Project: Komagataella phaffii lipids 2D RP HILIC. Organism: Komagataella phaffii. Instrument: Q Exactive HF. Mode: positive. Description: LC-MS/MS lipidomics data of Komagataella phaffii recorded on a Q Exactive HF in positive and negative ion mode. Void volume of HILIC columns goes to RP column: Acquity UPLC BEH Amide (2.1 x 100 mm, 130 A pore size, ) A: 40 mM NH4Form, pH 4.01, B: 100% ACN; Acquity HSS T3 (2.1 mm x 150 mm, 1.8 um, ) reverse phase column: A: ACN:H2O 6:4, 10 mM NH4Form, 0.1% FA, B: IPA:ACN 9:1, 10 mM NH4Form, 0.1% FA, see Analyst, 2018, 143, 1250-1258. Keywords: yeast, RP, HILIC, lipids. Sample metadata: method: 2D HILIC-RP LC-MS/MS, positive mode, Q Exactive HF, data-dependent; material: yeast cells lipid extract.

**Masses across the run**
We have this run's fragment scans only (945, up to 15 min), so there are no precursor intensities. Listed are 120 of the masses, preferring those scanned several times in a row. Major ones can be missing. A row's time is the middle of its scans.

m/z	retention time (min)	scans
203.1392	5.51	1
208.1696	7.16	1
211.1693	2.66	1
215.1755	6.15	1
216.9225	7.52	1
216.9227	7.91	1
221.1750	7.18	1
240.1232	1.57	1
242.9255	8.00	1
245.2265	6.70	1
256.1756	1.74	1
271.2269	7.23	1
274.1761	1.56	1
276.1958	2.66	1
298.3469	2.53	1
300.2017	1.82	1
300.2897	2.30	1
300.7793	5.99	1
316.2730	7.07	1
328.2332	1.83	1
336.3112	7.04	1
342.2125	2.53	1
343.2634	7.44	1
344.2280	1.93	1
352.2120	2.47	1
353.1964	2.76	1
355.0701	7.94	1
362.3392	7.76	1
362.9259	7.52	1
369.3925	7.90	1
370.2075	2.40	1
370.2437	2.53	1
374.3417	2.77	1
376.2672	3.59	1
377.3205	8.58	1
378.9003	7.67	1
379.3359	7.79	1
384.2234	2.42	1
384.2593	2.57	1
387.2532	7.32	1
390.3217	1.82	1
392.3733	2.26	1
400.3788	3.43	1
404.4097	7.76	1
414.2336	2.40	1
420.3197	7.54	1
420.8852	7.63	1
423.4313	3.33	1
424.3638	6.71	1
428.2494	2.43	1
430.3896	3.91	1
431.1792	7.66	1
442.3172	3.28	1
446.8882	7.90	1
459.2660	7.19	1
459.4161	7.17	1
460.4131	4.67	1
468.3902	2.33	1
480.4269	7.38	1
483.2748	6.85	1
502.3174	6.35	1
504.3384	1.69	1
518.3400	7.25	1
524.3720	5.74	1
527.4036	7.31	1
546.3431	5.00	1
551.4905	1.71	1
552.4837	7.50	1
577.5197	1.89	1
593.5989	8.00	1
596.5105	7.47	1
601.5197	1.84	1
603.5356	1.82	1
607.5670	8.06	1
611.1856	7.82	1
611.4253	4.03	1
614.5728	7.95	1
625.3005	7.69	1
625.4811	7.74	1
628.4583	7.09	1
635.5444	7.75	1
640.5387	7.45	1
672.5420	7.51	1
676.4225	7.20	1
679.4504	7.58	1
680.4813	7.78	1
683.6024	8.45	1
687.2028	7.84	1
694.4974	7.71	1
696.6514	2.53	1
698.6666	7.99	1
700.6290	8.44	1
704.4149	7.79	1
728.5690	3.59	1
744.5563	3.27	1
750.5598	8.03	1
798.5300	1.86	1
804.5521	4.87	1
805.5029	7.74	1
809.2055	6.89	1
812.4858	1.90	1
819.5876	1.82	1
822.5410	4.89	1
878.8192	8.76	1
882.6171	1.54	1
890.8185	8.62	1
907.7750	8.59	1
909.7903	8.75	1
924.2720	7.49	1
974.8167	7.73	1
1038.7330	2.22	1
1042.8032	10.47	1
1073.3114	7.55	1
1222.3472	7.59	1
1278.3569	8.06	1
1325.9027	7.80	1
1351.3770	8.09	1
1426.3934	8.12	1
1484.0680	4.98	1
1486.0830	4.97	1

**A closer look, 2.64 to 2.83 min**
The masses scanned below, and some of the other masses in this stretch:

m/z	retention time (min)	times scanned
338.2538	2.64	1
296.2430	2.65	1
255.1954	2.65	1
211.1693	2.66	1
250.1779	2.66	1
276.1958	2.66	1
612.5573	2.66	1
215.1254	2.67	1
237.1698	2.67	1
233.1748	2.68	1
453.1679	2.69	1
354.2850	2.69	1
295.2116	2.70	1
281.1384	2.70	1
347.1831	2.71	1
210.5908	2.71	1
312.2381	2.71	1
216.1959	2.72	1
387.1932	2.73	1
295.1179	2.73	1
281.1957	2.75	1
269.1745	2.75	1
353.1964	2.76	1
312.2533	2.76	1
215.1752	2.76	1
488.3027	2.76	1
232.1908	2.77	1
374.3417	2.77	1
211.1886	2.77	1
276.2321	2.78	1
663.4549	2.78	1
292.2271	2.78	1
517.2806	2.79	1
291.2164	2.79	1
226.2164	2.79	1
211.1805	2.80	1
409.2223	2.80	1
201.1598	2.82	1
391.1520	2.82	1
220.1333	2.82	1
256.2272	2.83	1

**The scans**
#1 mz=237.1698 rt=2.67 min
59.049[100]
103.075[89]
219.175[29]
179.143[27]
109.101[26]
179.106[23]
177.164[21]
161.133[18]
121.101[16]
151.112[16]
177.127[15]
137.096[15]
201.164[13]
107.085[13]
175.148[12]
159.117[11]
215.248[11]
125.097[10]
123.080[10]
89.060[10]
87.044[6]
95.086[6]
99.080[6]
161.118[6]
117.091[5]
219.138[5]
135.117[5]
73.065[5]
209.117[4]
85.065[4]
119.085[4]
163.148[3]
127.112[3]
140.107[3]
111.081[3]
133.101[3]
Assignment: C11H25O5+; most likely C11H24O5 as [M+H]+. No structure assigned. Likely class: Organooxygen compounds.
Peaks:
- 151.112 = C10H15O+
- 137.096 = C9H13O+
- 135.117 = C10H15+
- 125.097 = C8H13O+
- 123.080 = C8H11O+
- 121.101 = C9H13+
- 117.091 = C6H13O2+
- 109.101 = C8H13+
- 107.085 = C8H11+
- 103.075 = C5H11O2+
- 99.080 = C6H11O+
- 95.086 = C7H11+
- 89.060 = C4H9O2+
- 87.044 = C4H7O2+
- 73.065 = C4H9O+
- 59.049 = C3H7O+

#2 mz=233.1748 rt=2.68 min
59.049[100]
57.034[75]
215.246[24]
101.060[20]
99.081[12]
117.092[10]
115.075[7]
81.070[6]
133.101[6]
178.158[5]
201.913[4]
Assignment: C12H25O4+; most likely C12H24O4 as [M+H]+. No structure assigned.
Peaks:
- 133.101 = C10H13+
- 117.092 = C6H13O2+
- 115.075 = C6H11O2+
- 101.060 = C5H9O2+
- 99.081 = C6H11O+
- 81.070 = C6H9+
- 59.049 = C3H7O+
- 57.034 = C3H5O+

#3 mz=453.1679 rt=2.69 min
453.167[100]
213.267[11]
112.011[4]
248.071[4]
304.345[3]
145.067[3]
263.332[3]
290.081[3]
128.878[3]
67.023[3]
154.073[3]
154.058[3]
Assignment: Tentative composition C24H30KO6+. Another ion of the same compound would help confirm this.

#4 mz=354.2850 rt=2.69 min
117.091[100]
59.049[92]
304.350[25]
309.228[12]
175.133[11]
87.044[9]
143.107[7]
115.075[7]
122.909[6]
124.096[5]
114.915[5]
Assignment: C17H40NO6+; most likely C17H36O6 as [M+NH4]+. No structure assigned. Likely class: Organooxygen compounds.
Ranked candidates for C17H36O6 [M+NH4]+:
- CCOCC(C)OCC(C)OCC(C)OCC(C)OCC(C)O 46%
- CCOC(C)COC(C)COC(C)COC(C)COC(C)CO 29%
- other 25%
Peaks:
- 309.228 = C15H33O6+ (C2H7N lost)
- 175.133 = C9H19O3+
- 143.107 = C8H15O2+
- 117.091 = C6H13O2+
- 115.075 = C6H11O2+
- 87.044 = C4H7O2+
- 59.049 = C3H7O+

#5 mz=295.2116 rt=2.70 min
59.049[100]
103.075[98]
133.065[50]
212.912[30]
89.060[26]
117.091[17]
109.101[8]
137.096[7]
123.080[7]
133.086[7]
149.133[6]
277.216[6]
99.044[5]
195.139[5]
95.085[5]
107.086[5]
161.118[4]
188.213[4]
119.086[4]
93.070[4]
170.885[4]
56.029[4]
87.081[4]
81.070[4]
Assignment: C14H31O6+; most likely C14H30O6 as [M+H]+. No structure assigned. Likely class: Organooxygen compounds.
Peaks:
- 195.139 = C12H19O2+
- 161.118 = C8H17O3+
- 149.133 = C11H17+
- 137.096 = C9H13O+
- 133.086 = C6H13O3+
- 133.065 = C9H9O+
- 123.080 = C8H11O+
- 117.091 = C6H13O2+
- 109.101 = C8H13+
- 107.086 = C8H11+
- 103.075 = C5H11O2+
- 99.044 = C5H7O2+
- 95.085 = C7H11+
- 89.060 = C4H9O2+
- 59.049 = C3H7O+

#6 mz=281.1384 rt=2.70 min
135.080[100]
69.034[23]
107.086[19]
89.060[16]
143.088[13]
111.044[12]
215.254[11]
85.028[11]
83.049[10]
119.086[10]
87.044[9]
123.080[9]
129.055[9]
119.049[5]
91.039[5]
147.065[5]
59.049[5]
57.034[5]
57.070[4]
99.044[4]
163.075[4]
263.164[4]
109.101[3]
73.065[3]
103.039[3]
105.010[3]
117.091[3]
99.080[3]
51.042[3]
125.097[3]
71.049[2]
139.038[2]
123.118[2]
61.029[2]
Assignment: Ion formula C15H21O5+; adduct and structure open.
Ranked candidates for C15H22O6 [M+H-H2O]+:
- Cc1ccc(C2OC(CO)C(O)C(C(O)CO)O2)cc1C 27%
- Cc1ccc(C2OCC(O)C(C(O)C(O)CO)O2)cc1C 9%
- Cc1ccc(C2OCC(O)C(C(O)C(O)CO)O2)c(C)c1 7%
- other 57%
Peaks:
- 147.065 = C6H11O4+
- 135.080 = C9H11O+
- 129.055 = C6H9O3+
- 123.080 = C8H11O+
- 119.086 = C9H11+
- 119.049 = C8H7O+
- 111.044 = C6H7O2+
- 107.086 = C8H11+
- 91.039 = C3H7O3+
- 89.060 = C4H9O2+
- 87.044 = C4H7O2+
- 85.028 = C4H5O2+
- 83.049 = C5H7O+
- 69.034 = C4H5O+
- 59.049 = C3H7O+
- 57.070 = C4H9+
- 57.034 = C3H5O+

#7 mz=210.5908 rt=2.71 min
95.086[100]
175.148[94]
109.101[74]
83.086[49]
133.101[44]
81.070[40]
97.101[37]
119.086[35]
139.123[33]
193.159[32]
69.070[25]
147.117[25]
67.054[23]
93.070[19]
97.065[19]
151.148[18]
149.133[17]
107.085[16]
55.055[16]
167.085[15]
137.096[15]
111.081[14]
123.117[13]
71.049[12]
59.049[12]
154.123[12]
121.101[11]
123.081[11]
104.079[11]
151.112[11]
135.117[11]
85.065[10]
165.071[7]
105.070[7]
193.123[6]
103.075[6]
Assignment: No annotation.

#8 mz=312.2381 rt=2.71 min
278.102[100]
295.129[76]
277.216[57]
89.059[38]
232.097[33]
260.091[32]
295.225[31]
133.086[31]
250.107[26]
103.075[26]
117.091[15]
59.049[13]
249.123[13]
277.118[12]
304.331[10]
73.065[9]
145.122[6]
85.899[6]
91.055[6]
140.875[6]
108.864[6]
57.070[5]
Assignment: Comes out with scan 5, and the two masses fit one molecule, C14H30O6, as [M+H]+ there and [M+NH4]+ here. So this ion is probably C14H34NO6+.

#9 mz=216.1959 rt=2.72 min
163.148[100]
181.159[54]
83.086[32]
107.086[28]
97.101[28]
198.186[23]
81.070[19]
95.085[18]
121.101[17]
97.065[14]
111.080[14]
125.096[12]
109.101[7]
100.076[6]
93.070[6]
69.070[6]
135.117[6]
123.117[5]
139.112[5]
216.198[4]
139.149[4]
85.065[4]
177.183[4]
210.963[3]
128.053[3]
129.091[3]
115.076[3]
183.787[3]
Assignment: Ion formula C12H26NO2+; adduct and structure open.
Peaks:
- 216.198 = C12H26NO2+ (precursor)
- 198.186 = C12H24NO+ (H2O lost)
- 181.159 = C12H21O+ (H2O + NH3 lost)
- 163.148 = C12H19+ (2 H2O + NH3 lost)
- 139.112 = C9H15O+
- 135.117 = C10H15+
- 123.117 = C9H15+
- 121.101 = C9H13+
- 111.080 = C7H11O+
- 109.101 = C8H13+
- 107.086 = C8H11+
- 100.076 = C5H10NO+
- 97.101 = C7H13+
- 97.065 = C6H9O+
- 95.085 = C7H11+
- 93.070 = C7H9+
- 83.086 = C6H11+
- 81.070 = C6H9+
- 69.070 = C5H9+

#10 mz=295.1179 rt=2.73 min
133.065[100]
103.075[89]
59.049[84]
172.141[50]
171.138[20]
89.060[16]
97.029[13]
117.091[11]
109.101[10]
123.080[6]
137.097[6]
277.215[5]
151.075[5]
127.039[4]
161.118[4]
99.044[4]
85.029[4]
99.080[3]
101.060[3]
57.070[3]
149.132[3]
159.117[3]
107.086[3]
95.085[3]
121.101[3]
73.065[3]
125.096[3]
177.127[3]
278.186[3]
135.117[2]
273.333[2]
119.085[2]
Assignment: Tentative composition C15H19O6+.
Peaks:
- 151.075 = C9H11O2+
- 137.097 = C9H13O+
- 133.065 = C9H9O+
- 127.039 = C6H7O3+
- 123.080 = C8H11O+
- 117.091 = C6H13O2+
- 109.101 = C8H13+
- 103.075 = C5H11O2+
- 97.029 = C5H5O2+
- 89.060 = C4H9O2+
- 59.049 = C3H7O+

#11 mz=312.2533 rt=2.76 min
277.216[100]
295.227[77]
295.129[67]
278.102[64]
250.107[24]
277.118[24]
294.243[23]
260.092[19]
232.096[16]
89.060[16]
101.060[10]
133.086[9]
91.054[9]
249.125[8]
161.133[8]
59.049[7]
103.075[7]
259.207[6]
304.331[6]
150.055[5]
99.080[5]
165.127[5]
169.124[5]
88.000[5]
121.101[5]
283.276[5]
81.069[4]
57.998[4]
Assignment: Ion formula C18H34NO3+; adduct and structure open.
Peaks:
- 295.227 = C18H31O3+ (NH3 lost)
- 294.243 = C18H32NO2+ (H2O lost)
- 277.216 = C18H29O2+ (H2O + NH3 lost)
- 259.207 = C18H27O+ (2 H2O + NH3 lost)
- 165.127 = C11H17O+
- 161.133 = C12H17+
- 121.101 = C9H13+
- 103.075 = C5H11O2+
- 101.060 = C5H9O2+
- 99.080 = C6H11O+
- 91.054 = C7H7+
- 81.069 = C6H9+
- 59.049 = C3H7O+

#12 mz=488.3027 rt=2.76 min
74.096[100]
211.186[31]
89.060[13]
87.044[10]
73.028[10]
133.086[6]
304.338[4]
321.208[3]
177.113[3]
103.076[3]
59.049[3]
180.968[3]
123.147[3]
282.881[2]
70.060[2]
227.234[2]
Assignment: Small ions: 133.086 C6H13O3+, 89.060 C4H9O2+, 87.044 C4H7O2+, 74.096 C4H12N+, 73.028 C3H5O2+.

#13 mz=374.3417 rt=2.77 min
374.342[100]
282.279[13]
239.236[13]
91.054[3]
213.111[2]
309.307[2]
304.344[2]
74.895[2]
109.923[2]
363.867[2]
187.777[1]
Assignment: Ion formula C25H44NO+; adduct and structure open.
Ranked candidates:
- n-benzyloctadecanamide, CCCCCCCCCCCCCCCCCC(=O)NCc1ccccc1 as [M+H]+ 8%
- 4-benzyl-4-tetradecylmorpholin-4-ium, CCCCCCCCCCCCCC[N+]1(Cc2ccccc2)CCOCC1 as [M]+ 4%
- other 88%
Peaks:
- 374.342 = C25H44NO+ (precursor)
- 282.279 = C18H36NO+ (C7H8 lost)
- 239.236 = C16H31O+
- 91.054 = C7H7+

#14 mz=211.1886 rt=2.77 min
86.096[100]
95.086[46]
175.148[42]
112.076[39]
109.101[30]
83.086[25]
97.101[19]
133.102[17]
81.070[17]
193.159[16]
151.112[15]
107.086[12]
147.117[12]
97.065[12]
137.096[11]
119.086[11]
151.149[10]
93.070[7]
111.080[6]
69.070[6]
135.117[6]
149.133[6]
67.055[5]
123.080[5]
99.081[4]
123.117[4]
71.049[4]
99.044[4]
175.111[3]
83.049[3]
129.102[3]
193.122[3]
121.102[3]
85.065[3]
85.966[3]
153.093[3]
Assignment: Small ions: 86.096 C5H12N+. Often a marker: 86.096 (leucine or isoleucine immonium); isomers are possible.

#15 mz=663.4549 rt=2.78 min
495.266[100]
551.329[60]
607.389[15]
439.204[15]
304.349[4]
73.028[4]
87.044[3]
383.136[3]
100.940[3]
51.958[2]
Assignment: Level 2: Tris(2,4-di-tert-butylphenyl)phosphate | C42H63O4P | [M+H]+ | CC(C)(C)c1ccc(OP(=O)(Oc2ccc(C(C)(C)C)cc2C(C)(C)C)Oc2ccc(C(C)(C)C)cc2C(C)(C)C)c(C(C)(C)C)c1. Compound class: Organic acids and derivatives > Organic phosphoric acids and derivatives.
Peaks:
- 607.389 = C38H56O4P+ (C4H8 lost)
- 551.329 = C34H48O4P+
- 495.266 = C30H40O4P+
- 439.204 = C26H32O4P+

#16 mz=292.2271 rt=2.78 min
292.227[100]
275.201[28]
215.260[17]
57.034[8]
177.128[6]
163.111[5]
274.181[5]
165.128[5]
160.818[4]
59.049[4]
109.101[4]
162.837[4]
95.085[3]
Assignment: Ion formula C18H30NO2+; adduct and structure open.
Peaks:
- 292.227 = C18H30NO2+ (precursor)
- 275.201 = C18H27O2+ (NH3 lost)
- 177.128 = C12H17O+
- 165.128 = C11H17O+
- 163.111 = C11H15O+
- 109.101 = C8H13+
- 95.085 = C7H11+
- 59.049 = C3H7O+
- 57.034 = C3H5O+

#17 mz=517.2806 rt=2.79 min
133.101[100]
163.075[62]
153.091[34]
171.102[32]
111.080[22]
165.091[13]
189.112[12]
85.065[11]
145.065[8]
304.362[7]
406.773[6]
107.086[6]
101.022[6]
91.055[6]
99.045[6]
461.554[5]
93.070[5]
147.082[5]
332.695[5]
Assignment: Tentative formulas, best first: C29H41O8+, score 0.84. Under C29H41O8+: assigned product ions: 189.112 C9H17O4+, 171.102 C9H15O3+, 165.091 C10H13O2+, 163.075 C10H11O2+, 153.091 C9H13O2+, 145.065 C10H9O+, 133.101 C10H13+, 111.080 C7H11O+, 107.086 C8H11+, 99.045 C5H7O2+, 93.070 C7H9+, 91.055 C7H7+, 85.065 C5H9O+.

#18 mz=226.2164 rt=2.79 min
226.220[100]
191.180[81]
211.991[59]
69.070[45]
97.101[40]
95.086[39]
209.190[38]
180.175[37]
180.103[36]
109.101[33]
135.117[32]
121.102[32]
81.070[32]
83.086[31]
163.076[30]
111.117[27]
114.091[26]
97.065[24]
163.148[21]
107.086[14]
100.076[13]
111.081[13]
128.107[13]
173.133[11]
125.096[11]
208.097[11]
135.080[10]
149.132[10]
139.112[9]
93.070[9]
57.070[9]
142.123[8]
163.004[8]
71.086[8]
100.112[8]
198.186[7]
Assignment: Neutral losses: NH3 to 209.190, H2O + NH3 to 191.180, C2H6O to 180.175. Small ions: 142.123 C8H16NO+, 139.112 C9H15O+, 128.107 C7H14NO+, 125.096 C8H13O+, 114.091 C6H12NO+, 111.117 C8H15+, 111.081 C7H11O+, 109.101 C8H13+, 100.112 C6H14N+, 100.076 C5H10NO+, 97.101 C7H13+, 97.065 C6H9O+, 95.086 C7H11+, 83.086 C6H11+, 81.070 C6H9+, 71.086 C5H11+, 69.070 C5H9+, 57.070 C4H9+.

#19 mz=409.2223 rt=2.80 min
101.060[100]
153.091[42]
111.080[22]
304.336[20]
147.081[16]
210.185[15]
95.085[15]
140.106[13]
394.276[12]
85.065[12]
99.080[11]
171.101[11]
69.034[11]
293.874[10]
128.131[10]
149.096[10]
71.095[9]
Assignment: Small ions: 111.080 C7H11O+, 101.060 C5H9O2+, 95.085 C7H11+, 85.065 C5H9O+, 69.034 C4H5O+.

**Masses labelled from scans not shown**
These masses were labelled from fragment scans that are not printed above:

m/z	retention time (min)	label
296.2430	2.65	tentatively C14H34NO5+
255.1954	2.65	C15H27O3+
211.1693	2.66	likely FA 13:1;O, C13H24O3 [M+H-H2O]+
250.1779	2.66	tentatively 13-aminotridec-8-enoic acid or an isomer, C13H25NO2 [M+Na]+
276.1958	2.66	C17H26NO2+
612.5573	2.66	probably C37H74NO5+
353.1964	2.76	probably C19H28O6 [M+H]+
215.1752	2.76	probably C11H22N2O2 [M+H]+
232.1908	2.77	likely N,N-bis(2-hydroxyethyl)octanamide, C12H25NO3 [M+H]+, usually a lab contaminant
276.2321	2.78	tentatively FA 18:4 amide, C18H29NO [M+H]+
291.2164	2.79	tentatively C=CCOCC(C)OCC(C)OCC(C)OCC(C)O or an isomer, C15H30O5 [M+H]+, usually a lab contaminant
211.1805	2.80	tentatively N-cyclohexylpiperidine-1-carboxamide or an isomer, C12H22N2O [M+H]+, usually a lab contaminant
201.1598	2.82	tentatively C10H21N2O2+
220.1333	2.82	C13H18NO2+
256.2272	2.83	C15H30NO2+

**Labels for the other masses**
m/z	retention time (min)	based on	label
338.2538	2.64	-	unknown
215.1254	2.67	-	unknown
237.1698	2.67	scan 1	probably C11H24O5 [M+H]+
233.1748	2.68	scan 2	probably C12H24O4 [M+H]+
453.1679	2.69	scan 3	tentatively C24H30KO6+
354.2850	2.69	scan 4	probably C17H36O6 [M+NH4]+
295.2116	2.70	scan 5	probably C14H30O6 [M+H]+
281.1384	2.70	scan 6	C15H21O5+
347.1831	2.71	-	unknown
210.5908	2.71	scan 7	unknown
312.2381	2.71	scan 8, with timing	probably [M+NH4]+ of the molecule that gives 295.2116 (C14H30O6)
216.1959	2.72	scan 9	C12H26NO2+
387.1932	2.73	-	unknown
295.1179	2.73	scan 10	tentatively C15H19O6+
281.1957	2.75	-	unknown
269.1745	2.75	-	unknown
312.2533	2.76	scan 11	C18H34NO3+
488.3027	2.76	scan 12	unknown
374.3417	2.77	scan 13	C25H44NO+
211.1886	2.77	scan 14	unknown
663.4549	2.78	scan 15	putatively Tris(2,4-di-tert-butylphenyl)phosphate, C42H63O4P [M+H]+, usually a lab contaminant
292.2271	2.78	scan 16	C18H30NO2+
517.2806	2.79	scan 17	unknown
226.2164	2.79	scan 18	unknown
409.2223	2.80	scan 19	unknown
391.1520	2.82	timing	probably [M+K]+ of the molecule that gives 353.1964 (C19H28O6)

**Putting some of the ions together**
- At 2.70 min, 2 masses probably come from one molecule, C14H30O6: 295.2116 [M+H]+ and 312.2381 [M+NH4]+.
- At 2.76 min, 2 masses probably come from one molecule, C19H28O6: 353.1964 [M+H]+ and 391.1520 [M+K]+.